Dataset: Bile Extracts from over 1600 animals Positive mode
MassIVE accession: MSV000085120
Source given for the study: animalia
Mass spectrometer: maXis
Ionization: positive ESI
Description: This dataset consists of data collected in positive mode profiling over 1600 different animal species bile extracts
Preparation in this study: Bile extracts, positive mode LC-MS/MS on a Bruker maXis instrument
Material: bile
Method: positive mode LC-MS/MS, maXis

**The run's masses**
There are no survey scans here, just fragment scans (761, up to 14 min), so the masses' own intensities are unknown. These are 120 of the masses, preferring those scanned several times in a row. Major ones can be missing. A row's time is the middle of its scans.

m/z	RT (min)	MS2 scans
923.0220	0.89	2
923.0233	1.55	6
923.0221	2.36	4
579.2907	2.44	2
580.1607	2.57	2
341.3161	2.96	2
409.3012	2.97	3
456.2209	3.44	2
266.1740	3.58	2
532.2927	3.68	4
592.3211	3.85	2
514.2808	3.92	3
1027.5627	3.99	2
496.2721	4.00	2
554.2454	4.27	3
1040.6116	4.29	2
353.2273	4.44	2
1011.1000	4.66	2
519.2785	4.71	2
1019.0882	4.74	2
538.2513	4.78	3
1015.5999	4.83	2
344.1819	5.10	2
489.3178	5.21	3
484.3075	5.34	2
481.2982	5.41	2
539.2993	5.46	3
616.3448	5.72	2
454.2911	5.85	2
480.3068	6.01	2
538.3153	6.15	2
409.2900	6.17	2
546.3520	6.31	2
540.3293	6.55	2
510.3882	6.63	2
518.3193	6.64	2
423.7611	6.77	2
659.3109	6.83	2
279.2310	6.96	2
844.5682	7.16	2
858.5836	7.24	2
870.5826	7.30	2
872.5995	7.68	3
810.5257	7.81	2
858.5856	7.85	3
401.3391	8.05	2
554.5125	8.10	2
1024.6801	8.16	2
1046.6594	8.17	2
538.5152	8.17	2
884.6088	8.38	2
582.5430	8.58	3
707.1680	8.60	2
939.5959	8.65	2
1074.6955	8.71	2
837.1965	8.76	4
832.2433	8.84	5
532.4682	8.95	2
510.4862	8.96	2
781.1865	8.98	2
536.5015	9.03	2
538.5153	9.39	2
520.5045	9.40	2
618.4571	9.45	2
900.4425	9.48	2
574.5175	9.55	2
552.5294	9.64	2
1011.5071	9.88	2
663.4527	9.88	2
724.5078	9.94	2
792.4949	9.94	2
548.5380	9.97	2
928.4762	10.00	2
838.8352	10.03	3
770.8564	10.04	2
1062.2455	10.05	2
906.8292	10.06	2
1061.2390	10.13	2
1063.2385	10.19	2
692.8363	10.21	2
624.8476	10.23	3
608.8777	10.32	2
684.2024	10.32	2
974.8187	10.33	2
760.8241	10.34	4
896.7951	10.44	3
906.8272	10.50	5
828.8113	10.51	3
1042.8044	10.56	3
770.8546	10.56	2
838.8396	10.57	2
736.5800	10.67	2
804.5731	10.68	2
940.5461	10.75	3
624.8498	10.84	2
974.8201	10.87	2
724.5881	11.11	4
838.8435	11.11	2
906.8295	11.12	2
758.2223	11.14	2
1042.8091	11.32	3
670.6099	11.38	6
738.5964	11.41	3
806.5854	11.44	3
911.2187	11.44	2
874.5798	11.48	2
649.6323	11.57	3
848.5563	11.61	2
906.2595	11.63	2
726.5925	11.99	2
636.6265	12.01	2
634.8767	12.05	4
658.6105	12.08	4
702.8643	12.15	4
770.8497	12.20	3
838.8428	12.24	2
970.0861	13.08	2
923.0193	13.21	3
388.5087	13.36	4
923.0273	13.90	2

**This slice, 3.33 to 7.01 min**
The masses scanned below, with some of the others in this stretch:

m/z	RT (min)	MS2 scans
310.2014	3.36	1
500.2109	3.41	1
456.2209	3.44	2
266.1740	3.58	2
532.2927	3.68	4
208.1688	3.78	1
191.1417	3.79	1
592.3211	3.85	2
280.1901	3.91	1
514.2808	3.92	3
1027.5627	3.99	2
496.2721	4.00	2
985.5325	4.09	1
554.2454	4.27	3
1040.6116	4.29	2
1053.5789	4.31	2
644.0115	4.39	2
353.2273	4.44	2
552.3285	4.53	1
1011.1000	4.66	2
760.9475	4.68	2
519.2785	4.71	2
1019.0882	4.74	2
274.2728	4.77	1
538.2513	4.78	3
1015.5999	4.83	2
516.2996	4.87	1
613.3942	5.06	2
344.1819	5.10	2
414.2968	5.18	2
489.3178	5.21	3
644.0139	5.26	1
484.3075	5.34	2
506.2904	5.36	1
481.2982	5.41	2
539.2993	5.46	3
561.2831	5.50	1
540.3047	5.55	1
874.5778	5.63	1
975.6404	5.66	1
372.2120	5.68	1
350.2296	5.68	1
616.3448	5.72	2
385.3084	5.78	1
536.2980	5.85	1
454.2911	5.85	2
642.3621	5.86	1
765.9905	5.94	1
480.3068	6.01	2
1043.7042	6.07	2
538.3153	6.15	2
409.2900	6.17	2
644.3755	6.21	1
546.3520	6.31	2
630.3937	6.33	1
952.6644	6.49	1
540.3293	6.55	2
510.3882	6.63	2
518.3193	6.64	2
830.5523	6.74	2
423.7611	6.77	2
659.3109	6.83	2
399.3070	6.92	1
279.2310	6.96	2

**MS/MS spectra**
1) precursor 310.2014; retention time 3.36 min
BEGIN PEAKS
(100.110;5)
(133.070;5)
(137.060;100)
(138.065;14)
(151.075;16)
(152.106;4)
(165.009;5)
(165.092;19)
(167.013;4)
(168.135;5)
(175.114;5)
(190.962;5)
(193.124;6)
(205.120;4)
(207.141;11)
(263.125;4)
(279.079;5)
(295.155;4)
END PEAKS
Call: Ion formula C17H28NO4+; adduct and structure open.
Peak formulas, by exact mass:
  m/z 137.060 C8H9O2+ loss of C9H19NO2
  m/z 151.075 C9H11O2+ loss of C8H17NO2
  m/z 152.106 C9H14NO+ loss of C8H14O3
  m/z 165.092 C10H13O2+ loss of C7H15NO2
  m/z 175.114 C12H15O+ loss of C5H13NO3
  m/z 193.124 C12H17O2+ loss of C5H11NO2
  m/z 205.120 C13H17O2+ loss of C4H11NO2

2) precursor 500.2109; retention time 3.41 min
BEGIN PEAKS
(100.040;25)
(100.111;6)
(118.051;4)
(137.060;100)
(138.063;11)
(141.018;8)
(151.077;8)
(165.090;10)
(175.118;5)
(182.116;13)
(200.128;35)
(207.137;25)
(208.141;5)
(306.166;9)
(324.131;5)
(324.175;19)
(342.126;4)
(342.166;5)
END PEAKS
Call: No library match. No confident formula. By mass alone: 100.111 C6H14N+, 100.040 C4H6NO2+.

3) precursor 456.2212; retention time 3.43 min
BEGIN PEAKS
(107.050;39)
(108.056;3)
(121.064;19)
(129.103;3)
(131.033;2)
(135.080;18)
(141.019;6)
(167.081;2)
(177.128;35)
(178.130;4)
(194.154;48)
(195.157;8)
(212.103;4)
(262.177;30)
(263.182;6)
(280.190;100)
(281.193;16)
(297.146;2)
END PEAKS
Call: C22H34NO9+; most likely C22H33NO9 as [M+H]+. No structure assigned.
Peak formulas, by exact mass:
  m/z 107.050 C7H7O+
  m/z 121.064 C8H9O+
  m/z 135.080 C9H11O+
  m/z 141.019 C6H5O4+
  m/z 177.128 C12H17O+
  m/z 194.154 C12H20NO+
  m/z 280.190 C16H26NO3+ loss of C6H8O6

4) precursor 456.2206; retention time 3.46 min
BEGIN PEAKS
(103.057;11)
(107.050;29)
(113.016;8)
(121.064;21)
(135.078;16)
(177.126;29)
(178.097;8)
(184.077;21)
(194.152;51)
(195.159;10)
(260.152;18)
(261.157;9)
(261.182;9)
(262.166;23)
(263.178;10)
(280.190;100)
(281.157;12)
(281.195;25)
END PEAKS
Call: C22H34NO9+; most likely C22H33NO9 as [M+H]+. No structure assigned. A better scan would help confirm this.
Peak formulas, by exact mass:
  m/z 107.050 C7H7O+
  m/z 121.064 C8H9O+
  m/z 177.126 C12H17O+
  m/z 184.077 C12H10NO+
  m/z 194.152 C12H20NO+
  m/z 261.182 C17H25O2+ loss of C5H9NO7
  m/z 262.166 C12H24NO5+ loss of C10H10O4
  m/z 263.178 C20H23+
  m/z 280.190 C16H26NO3+ loss of C6H8O6

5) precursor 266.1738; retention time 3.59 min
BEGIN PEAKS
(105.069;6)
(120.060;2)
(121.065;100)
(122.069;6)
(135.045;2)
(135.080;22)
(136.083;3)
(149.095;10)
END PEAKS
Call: Ion formula C15H24NO3+; adduct and structure open.
Peak formulas, by exact mass:
  m/z 105.069 C8H9+ loss of C7H15NO3
  m/z 121.065 C8H9O+ loss of C7H15NO2
  m/z 135.080 C9H11O+ loss of C6H13NO2
  m/z 149.095 C10H13O+ loss of C5H11NO2

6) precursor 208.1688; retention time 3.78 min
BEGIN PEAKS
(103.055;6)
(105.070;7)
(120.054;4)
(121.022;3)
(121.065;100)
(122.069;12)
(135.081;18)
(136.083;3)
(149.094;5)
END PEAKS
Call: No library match. Tentative formulas, best first: C13H22NO+ 0.87. If right, neutral C13H21NO, [M+H]+. If C13H22NO+: fragment formulas: 149.094 C10H13O+, 135.081 C9H11O+, 121.065 C8H9O+, 105.070 C8H9+, 103.055 C8H7+.

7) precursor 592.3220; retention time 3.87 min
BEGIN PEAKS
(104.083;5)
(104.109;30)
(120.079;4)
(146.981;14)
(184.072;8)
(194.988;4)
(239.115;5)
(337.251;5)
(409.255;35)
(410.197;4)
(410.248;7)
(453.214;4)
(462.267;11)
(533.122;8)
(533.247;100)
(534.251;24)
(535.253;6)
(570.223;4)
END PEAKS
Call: Tentatively the lipid LPC 18:1;O3 (C26H52NO10P, [M+Na]+). This ion alone may not settle the call.
Peak formulas, by exact mass:
  m/z 104.109 C5H14NO+
  m/z 146.981 C2H5NaO4P+
  m/z 410.248 C20H37NNaO6+ loss of C6H15O4P
  m/z 533.247 C23H43NaO10P+ loss of C3H9N

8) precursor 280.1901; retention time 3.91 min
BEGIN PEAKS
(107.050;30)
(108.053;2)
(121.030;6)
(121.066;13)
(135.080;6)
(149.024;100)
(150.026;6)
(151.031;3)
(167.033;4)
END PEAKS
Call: Tentative composition C16H26NO3+.
Peak formulas, by exact mass:
  m/z 107.050 C7H7O+ loss of C9H19NO2
  m/z 121.066 C8H9O+ loss of C8H17NO2
  m/z 135.080 C9H11O+ loss of C7H15NO2
  m/z 149.024 C8H5O3+

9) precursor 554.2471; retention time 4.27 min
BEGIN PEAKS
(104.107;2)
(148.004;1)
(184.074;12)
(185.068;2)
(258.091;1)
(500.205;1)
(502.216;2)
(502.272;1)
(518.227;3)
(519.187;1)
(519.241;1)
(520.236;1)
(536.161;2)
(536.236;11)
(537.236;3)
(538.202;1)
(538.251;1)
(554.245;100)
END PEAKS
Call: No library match. Tentative formulas, best first: C27H42NO7P2+ 0.76; C23H40NO14+ 0.22. If right, neutral C27H41NO7P2, [M+H]+. If C27H42NO7P2+: fragment formulas: 536.236 C27H40NO6P2+, 502.216 C23H38NO7P2+, 500.205 C27H36NO4P2+, 104.107 C5H14NO+. Precursor loses H2O to 536.236, 2 H2O to 518.227.

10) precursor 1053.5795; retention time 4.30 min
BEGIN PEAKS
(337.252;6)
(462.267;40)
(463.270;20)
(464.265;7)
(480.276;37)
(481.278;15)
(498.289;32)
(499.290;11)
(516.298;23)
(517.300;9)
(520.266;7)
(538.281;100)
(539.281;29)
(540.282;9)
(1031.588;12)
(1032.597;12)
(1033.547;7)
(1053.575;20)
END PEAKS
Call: Ion formula C52H90N2NaO14S2+; adduct and structure open. Class: Steroids and steroid derivatives.

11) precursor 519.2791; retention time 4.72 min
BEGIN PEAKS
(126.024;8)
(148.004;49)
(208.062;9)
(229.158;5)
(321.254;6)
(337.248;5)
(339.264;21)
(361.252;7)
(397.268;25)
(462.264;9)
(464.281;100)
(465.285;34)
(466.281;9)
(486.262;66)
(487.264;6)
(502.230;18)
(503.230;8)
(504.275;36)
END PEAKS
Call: Tentative composition C27H44NaO6S+. This ion alone may not settle the call. Some main peaks are unassigned, so the spectrum may be mixed.

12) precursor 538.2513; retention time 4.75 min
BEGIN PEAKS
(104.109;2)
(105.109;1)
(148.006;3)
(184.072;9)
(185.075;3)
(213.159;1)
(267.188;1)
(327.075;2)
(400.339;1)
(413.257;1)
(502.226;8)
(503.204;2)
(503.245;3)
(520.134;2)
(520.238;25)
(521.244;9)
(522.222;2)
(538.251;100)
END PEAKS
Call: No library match. Tentative formulas, best first: C27H35F3N3O5+ 0.11. Precursor loses H2O to 520.238.

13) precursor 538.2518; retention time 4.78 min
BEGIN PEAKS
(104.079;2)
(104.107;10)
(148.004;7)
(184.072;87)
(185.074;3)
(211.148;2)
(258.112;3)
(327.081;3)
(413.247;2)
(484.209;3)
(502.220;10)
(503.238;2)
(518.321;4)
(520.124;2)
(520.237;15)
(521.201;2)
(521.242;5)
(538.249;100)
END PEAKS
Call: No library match. Tentative formulas, best first: C30H34F2N3O4+ 0.14. By mass alone: 104.107 C5H14NO+.

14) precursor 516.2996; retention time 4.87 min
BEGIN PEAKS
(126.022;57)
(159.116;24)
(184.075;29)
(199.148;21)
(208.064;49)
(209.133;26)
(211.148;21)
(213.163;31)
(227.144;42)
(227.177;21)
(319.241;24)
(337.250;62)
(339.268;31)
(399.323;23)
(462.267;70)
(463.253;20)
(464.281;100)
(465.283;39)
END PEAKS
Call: Ion formula C26H46NO7S+; adduct and structure open. Class: Steroids and steroid derivatives.
Peak formulas, by exact mass:
  m/z 126.022 C2H8NO3S+
  m/z 159.116 C12H15+
  m/z 184.075 C12H10NO+
  m/z 199.148 C15H19+
  m/z 208.064 C7H14NO4S+
  m/z 211.148 C16H19+
  m/z 213.163 C16H21+
  m/z 227.177 C17H23+
  m/z 319.241 C24H31+
  m/z 337.250 C24H33O+
  m/z 462.267 C26H40NO4S+ loss of 3 H2O
  m/z 463.253 C26H39O5S+ loss of 2 H2O + NH3

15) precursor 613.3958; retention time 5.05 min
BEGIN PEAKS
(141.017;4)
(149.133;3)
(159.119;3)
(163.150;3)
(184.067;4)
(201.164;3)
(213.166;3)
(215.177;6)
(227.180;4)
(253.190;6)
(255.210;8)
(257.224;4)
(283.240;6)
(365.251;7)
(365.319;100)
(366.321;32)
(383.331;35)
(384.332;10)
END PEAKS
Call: C33H57O10+; most likely C33H56O10 as [M+H]+. No structure assigned. Some main peaks are unassigned, so the spectrum may be mixed.

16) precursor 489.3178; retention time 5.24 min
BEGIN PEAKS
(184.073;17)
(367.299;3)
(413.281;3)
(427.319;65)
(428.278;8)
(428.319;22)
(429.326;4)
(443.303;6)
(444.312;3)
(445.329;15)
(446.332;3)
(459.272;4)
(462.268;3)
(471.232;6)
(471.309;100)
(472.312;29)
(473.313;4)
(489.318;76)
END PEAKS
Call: C27H46NaO6+; most likely C27H46O6 as [M+Na]+. No structure assigned. Class: Steroids and steroid derivatives.
Candidates for C27H46O6 [M+Na]+, with the chance of each:
  CC(CCC(O)C(C)C(=O)O)C1CCC2C3C(O)CC4CC(O)CCC4(C)C3CC(O)C12C, p=0.07
  CC(CCCC(C)(O)C(=O)O)C1CCC2C3C(O)CC4CC(O)CCC4(C)C3CC(O)C12C, p=0.05
  not listed, p=0.88
Peak formulas, by exact mass:
  m/z 427.319 C26H44NaO3+ loss of CH2O3
  m/z 445.329 C26H46NaO4+ loss of CO2
  m/z 471.309 C27H44NaO5+ loss of H2O
  m/z 489.318 precursor

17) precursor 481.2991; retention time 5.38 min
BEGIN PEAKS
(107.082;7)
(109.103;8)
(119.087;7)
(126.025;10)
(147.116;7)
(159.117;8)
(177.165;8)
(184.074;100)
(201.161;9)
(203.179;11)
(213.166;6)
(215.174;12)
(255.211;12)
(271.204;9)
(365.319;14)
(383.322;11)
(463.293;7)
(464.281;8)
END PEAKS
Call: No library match. No confident formula. Precursor loses H3PO4 to 383.322. By mass alone: 109.103 C8H13+.

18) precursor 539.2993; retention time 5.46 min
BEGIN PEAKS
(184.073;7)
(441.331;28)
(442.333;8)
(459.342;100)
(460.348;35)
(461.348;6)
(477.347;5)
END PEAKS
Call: C27H48NaO7S+; most likely C27H48O7S as [M+Na]+. No structure assigned. Class: Steroids and steroid derivatives.
Peak formulas, by exact mass:
  m/z 441.331 C27H46NaO3+ loss of H2O4S
  m/z 459.342 C27H48NaO4+ loss of SO3

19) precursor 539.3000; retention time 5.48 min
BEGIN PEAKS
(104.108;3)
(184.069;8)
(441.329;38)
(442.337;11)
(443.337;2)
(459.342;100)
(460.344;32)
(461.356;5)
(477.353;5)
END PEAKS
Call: C27H48NaO7S+; most likely C27H48O7S as [M+Na]+. No structure assigned. Class: Steroids and steroid derivatives.
Peak formulas, by exact mass:
  m/z 441.329 C27H46NaO3+ loss of H2O4S
  m/z 459.342 C27H48NaO4+ loss of SO3

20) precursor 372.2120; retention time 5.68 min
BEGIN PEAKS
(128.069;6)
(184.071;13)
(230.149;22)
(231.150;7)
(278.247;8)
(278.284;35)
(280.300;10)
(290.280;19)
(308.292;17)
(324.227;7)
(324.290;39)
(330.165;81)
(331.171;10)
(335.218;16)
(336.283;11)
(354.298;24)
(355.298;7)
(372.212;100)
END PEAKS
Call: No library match. No confident formula. Precursor loses C3H6 to 330.165.

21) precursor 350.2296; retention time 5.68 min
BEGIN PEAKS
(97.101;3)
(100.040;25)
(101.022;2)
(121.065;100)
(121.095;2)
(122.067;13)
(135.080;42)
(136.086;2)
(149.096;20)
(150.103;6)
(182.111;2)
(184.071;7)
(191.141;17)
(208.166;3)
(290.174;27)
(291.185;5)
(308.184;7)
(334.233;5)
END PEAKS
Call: Tentative composition C20H32NO4+.
Peak formulas, by exact mass:
  m/z 100.040 C4H6NO2+
  m/z 121.065 C8H9O+
  m/z 135.080 C9H11O+
  m/z 149.096 C10H13O+
  m/z 191.141 C13H19O+ loss of C7H13NO3
  m/z 290.174 C17H24NO3+ loss of C3H8O
  m/z 308.184 C17H26NO4+ loss of C3H6

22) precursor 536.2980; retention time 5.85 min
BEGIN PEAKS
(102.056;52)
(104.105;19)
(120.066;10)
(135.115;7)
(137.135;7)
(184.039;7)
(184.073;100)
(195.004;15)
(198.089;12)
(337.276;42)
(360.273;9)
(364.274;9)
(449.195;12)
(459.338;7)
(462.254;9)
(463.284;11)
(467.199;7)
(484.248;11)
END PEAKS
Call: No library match. No confident formula. By mass alone: 104.105 C5H14NO+, 102.056 C4H8NO2+.

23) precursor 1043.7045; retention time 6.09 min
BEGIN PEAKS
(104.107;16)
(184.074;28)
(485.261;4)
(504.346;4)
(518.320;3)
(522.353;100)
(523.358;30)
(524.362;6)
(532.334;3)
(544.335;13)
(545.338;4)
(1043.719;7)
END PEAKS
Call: Ion formula C52H105N2O14P2+; adduct and structure open. Some main peaks are unassigned, so the spectrum may be mixed.

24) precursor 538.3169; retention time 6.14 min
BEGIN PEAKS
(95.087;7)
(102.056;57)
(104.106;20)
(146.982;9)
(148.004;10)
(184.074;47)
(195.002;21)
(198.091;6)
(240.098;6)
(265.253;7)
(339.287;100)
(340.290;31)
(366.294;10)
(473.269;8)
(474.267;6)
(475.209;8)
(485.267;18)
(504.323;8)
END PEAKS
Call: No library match. No confident formula. By mass alone: 104.106 C5H14NO+, 102.056 C4H8NO2+, 95.087 C7H11+.

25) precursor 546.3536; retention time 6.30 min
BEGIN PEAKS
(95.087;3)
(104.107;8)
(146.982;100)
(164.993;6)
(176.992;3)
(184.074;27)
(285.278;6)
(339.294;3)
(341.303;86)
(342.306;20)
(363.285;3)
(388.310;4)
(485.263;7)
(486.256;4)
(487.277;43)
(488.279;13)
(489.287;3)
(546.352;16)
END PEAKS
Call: Probably LPC 18:0, C26H54NO7P, as [M+Na]+.
Peak formulas, by exact mass:
  m/z 104.107 C5H14NO+
  m/z 146.982 C2H5NaO4P+
  m/z 285.278 C18H37O2+
  m/z 341.303 C21H41O3+
  m/z 487.277 C23H45NaO7P+ loss of C3H9N

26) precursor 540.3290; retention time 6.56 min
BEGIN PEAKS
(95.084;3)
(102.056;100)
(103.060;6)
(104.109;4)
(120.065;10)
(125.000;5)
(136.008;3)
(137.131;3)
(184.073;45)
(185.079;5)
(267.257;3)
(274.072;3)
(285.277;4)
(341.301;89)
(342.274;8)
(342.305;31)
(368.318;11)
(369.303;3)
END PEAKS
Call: C25H51NO9P+; most likely C25H50NO9P as [M+H]+. No structure assigned. Class: Glycerophospholipids.
Candidates for C25H50NO9P [M+H]+, with the chance of each:
  CCCCCCCCCCCCCCCCCC(=O)OCC(O)COP(=O)(O)OCC(N)C(=O)OC, p=0.10
  CCCCCCCCCCCCCCCCCC(=O)OCC(O)COP(=O)(O)OCC(NC)C(=O)O, p=0.04
  CCCCCCCCCCCCCCCCCC(=O)OCC(O)COP(=O)(O)OC(C)C(N)C(=O)O, p=0.04
  not listed, p=0.82
Peak formulas, by exact mass:
  m/z 102.056 C4H8NO2+
  m/z 104.109 C5H14NO+
  m/z 120.065 C4H10NO3+
  m/z 125.000 C2H6O4P+
  m/z 184.073 C5H15NO4P+
  m/z 185.079 C9H13O4+
  m/z 341.301 C21H41O3+ loss of C4H10NO6P
  m/z 368.318 C22H42NO3+ loss of C3H9O6P

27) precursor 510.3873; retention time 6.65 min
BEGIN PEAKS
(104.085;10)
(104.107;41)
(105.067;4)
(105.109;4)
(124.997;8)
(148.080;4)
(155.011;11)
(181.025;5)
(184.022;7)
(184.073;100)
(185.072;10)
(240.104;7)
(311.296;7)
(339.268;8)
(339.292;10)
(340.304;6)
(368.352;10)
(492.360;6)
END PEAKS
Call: Tentatively the lipid LPC O-18:0 (C26H56NO6P, [M+H]+).
Peak formulas, by exact mass:
  m/z 104.107 C5H14NO+
  m/z 181.025 C5H10O5P+
  m/z 184.073 C5H15NO4P+
  m/z 311.296 C20H39O2+
  m/z 339.268 C17H40O4P+ loss of C9H17NO2
  m/z 368.352 C23H46NO2+

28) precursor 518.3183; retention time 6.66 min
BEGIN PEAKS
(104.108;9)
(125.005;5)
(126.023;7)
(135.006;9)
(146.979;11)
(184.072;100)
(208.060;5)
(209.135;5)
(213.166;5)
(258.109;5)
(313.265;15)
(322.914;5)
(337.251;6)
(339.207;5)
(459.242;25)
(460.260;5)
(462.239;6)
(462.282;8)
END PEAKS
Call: Tentative composition C26H49NO7P+. Class: Glycerophospholipids.
Peak formulas, by exact mass:
  m/z 104.108 C5H14NO+
  m/z 184.072 C5H15NO4P+
  m/z 208.060 C10H10NO4+
  m/z 213.166 C16H21+
  m/z 258.109 C8H21NO6P+
  m/z 339.207 C19H32O3P+ loss of C7H17NO4

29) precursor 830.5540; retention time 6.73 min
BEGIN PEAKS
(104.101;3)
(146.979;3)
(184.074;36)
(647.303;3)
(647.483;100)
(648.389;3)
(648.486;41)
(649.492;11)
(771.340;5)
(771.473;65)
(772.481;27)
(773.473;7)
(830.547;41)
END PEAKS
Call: Probably PC 34:1;O3, C42H82NO11P, as [M+Na]+.
Peak formulas, by exact mass:
  m/z 771.473 C39H73NaO11P+ loss of C3H9N
  m/z 772.481 C38H72NNaO11P+ loss of C4H10
  m/z 830.547 precursor

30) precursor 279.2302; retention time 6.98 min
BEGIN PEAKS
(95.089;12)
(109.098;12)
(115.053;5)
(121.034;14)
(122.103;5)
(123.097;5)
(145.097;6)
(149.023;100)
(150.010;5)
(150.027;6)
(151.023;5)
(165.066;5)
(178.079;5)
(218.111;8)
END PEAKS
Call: Ion formula C18H31O2+; adduct and structure open. A better scan would help confirm this. Some main peaks are unassigned, so the spectrum may be mixed.

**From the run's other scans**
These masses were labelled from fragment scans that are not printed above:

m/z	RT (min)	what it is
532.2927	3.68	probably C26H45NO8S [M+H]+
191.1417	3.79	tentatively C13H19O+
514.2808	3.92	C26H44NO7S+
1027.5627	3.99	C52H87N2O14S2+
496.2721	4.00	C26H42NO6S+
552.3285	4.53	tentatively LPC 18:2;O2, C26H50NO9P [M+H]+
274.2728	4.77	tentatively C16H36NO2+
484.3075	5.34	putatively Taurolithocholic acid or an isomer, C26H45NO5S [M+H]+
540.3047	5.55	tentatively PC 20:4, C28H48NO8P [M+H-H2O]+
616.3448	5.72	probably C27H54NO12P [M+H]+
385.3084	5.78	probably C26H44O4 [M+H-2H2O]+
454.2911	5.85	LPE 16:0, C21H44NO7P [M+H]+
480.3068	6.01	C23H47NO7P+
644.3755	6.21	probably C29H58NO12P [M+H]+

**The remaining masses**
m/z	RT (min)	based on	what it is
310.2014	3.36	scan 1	C17H28NO4+
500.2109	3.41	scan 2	unlabelled
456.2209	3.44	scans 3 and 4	probably C22H33NO9 [M+H]+
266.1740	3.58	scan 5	C15H24NO3+
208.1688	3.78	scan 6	unlabelled
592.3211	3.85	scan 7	tentatively LPC 18:1;O3, C26H52NO10P [M+Na]+
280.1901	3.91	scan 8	tentatively C16H26NO3+
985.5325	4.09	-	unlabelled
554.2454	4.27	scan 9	unlabelled
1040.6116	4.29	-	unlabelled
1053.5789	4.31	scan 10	C52H90N2NaO14S2+
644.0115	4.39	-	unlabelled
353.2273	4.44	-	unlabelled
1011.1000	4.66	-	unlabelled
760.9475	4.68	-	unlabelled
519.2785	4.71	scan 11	tentatively C27H44NaO6S+ (the spectrum may be mixed)
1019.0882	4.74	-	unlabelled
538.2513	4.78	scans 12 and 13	unlabelled
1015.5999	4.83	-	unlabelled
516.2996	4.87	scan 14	C26H46NO7S+
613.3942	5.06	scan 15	probably C33H56O10 [M+H]+ (the spectrum may be mixed)
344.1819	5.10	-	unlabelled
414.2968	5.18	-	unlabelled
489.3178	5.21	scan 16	probably C27H46O6 [M+Na]+
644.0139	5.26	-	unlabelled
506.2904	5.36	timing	probably [M+Na]+ of the molecule that gives 484.3075 (putatively Taurolithocholic acid or an isomer)
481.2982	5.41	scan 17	unlabelled
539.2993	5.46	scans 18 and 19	probably C27H48O7S [M+Na]+
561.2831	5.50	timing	probably [M+2Na-H]+ of the molecule that gives 539.2993 (C27H48O7S)
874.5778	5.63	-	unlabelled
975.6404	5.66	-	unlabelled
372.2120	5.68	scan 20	unlabelled
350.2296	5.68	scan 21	tentatively C20H32NO4+
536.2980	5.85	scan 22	unlabelled
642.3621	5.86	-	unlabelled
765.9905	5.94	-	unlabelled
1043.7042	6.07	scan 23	probably C52H105N2O14P2+ (the spectrum may be mixed)
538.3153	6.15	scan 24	unlabelled
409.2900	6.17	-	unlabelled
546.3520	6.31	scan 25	likely LPC 18:0, C26H54NO7P [M+Na]+
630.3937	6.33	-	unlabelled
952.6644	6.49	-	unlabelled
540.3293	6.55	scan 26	probably C25H50NO9P [M+H]+
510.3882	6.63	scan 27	tentatively LPC O-18:0, C26H56NO6P [M+H]+
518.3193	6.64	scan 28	tentatively C26H49NO7P+
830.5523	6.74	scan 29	likely PC 34:1;O3, C42H82NO11P [M+Na]+
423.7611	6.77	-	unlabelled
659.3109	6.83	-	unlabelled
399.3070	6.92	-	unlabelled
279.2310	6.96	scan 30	probably C18H31O2+ (the spectrum may be mixed)

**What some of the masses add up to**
- At 5.34 min, 2 masses probably come from one molecule, putatively Taurolithocholic acid or an isomer (C26H45NO5S): 484.3075 [M+H]+ and 506.2904 [M+Na]+.
- At 5.46 min, 2 masses probably come from one molecule, C27H48O7S: 539.2993 [M+Na]+ and 561.2831 [M+2Na-H]+.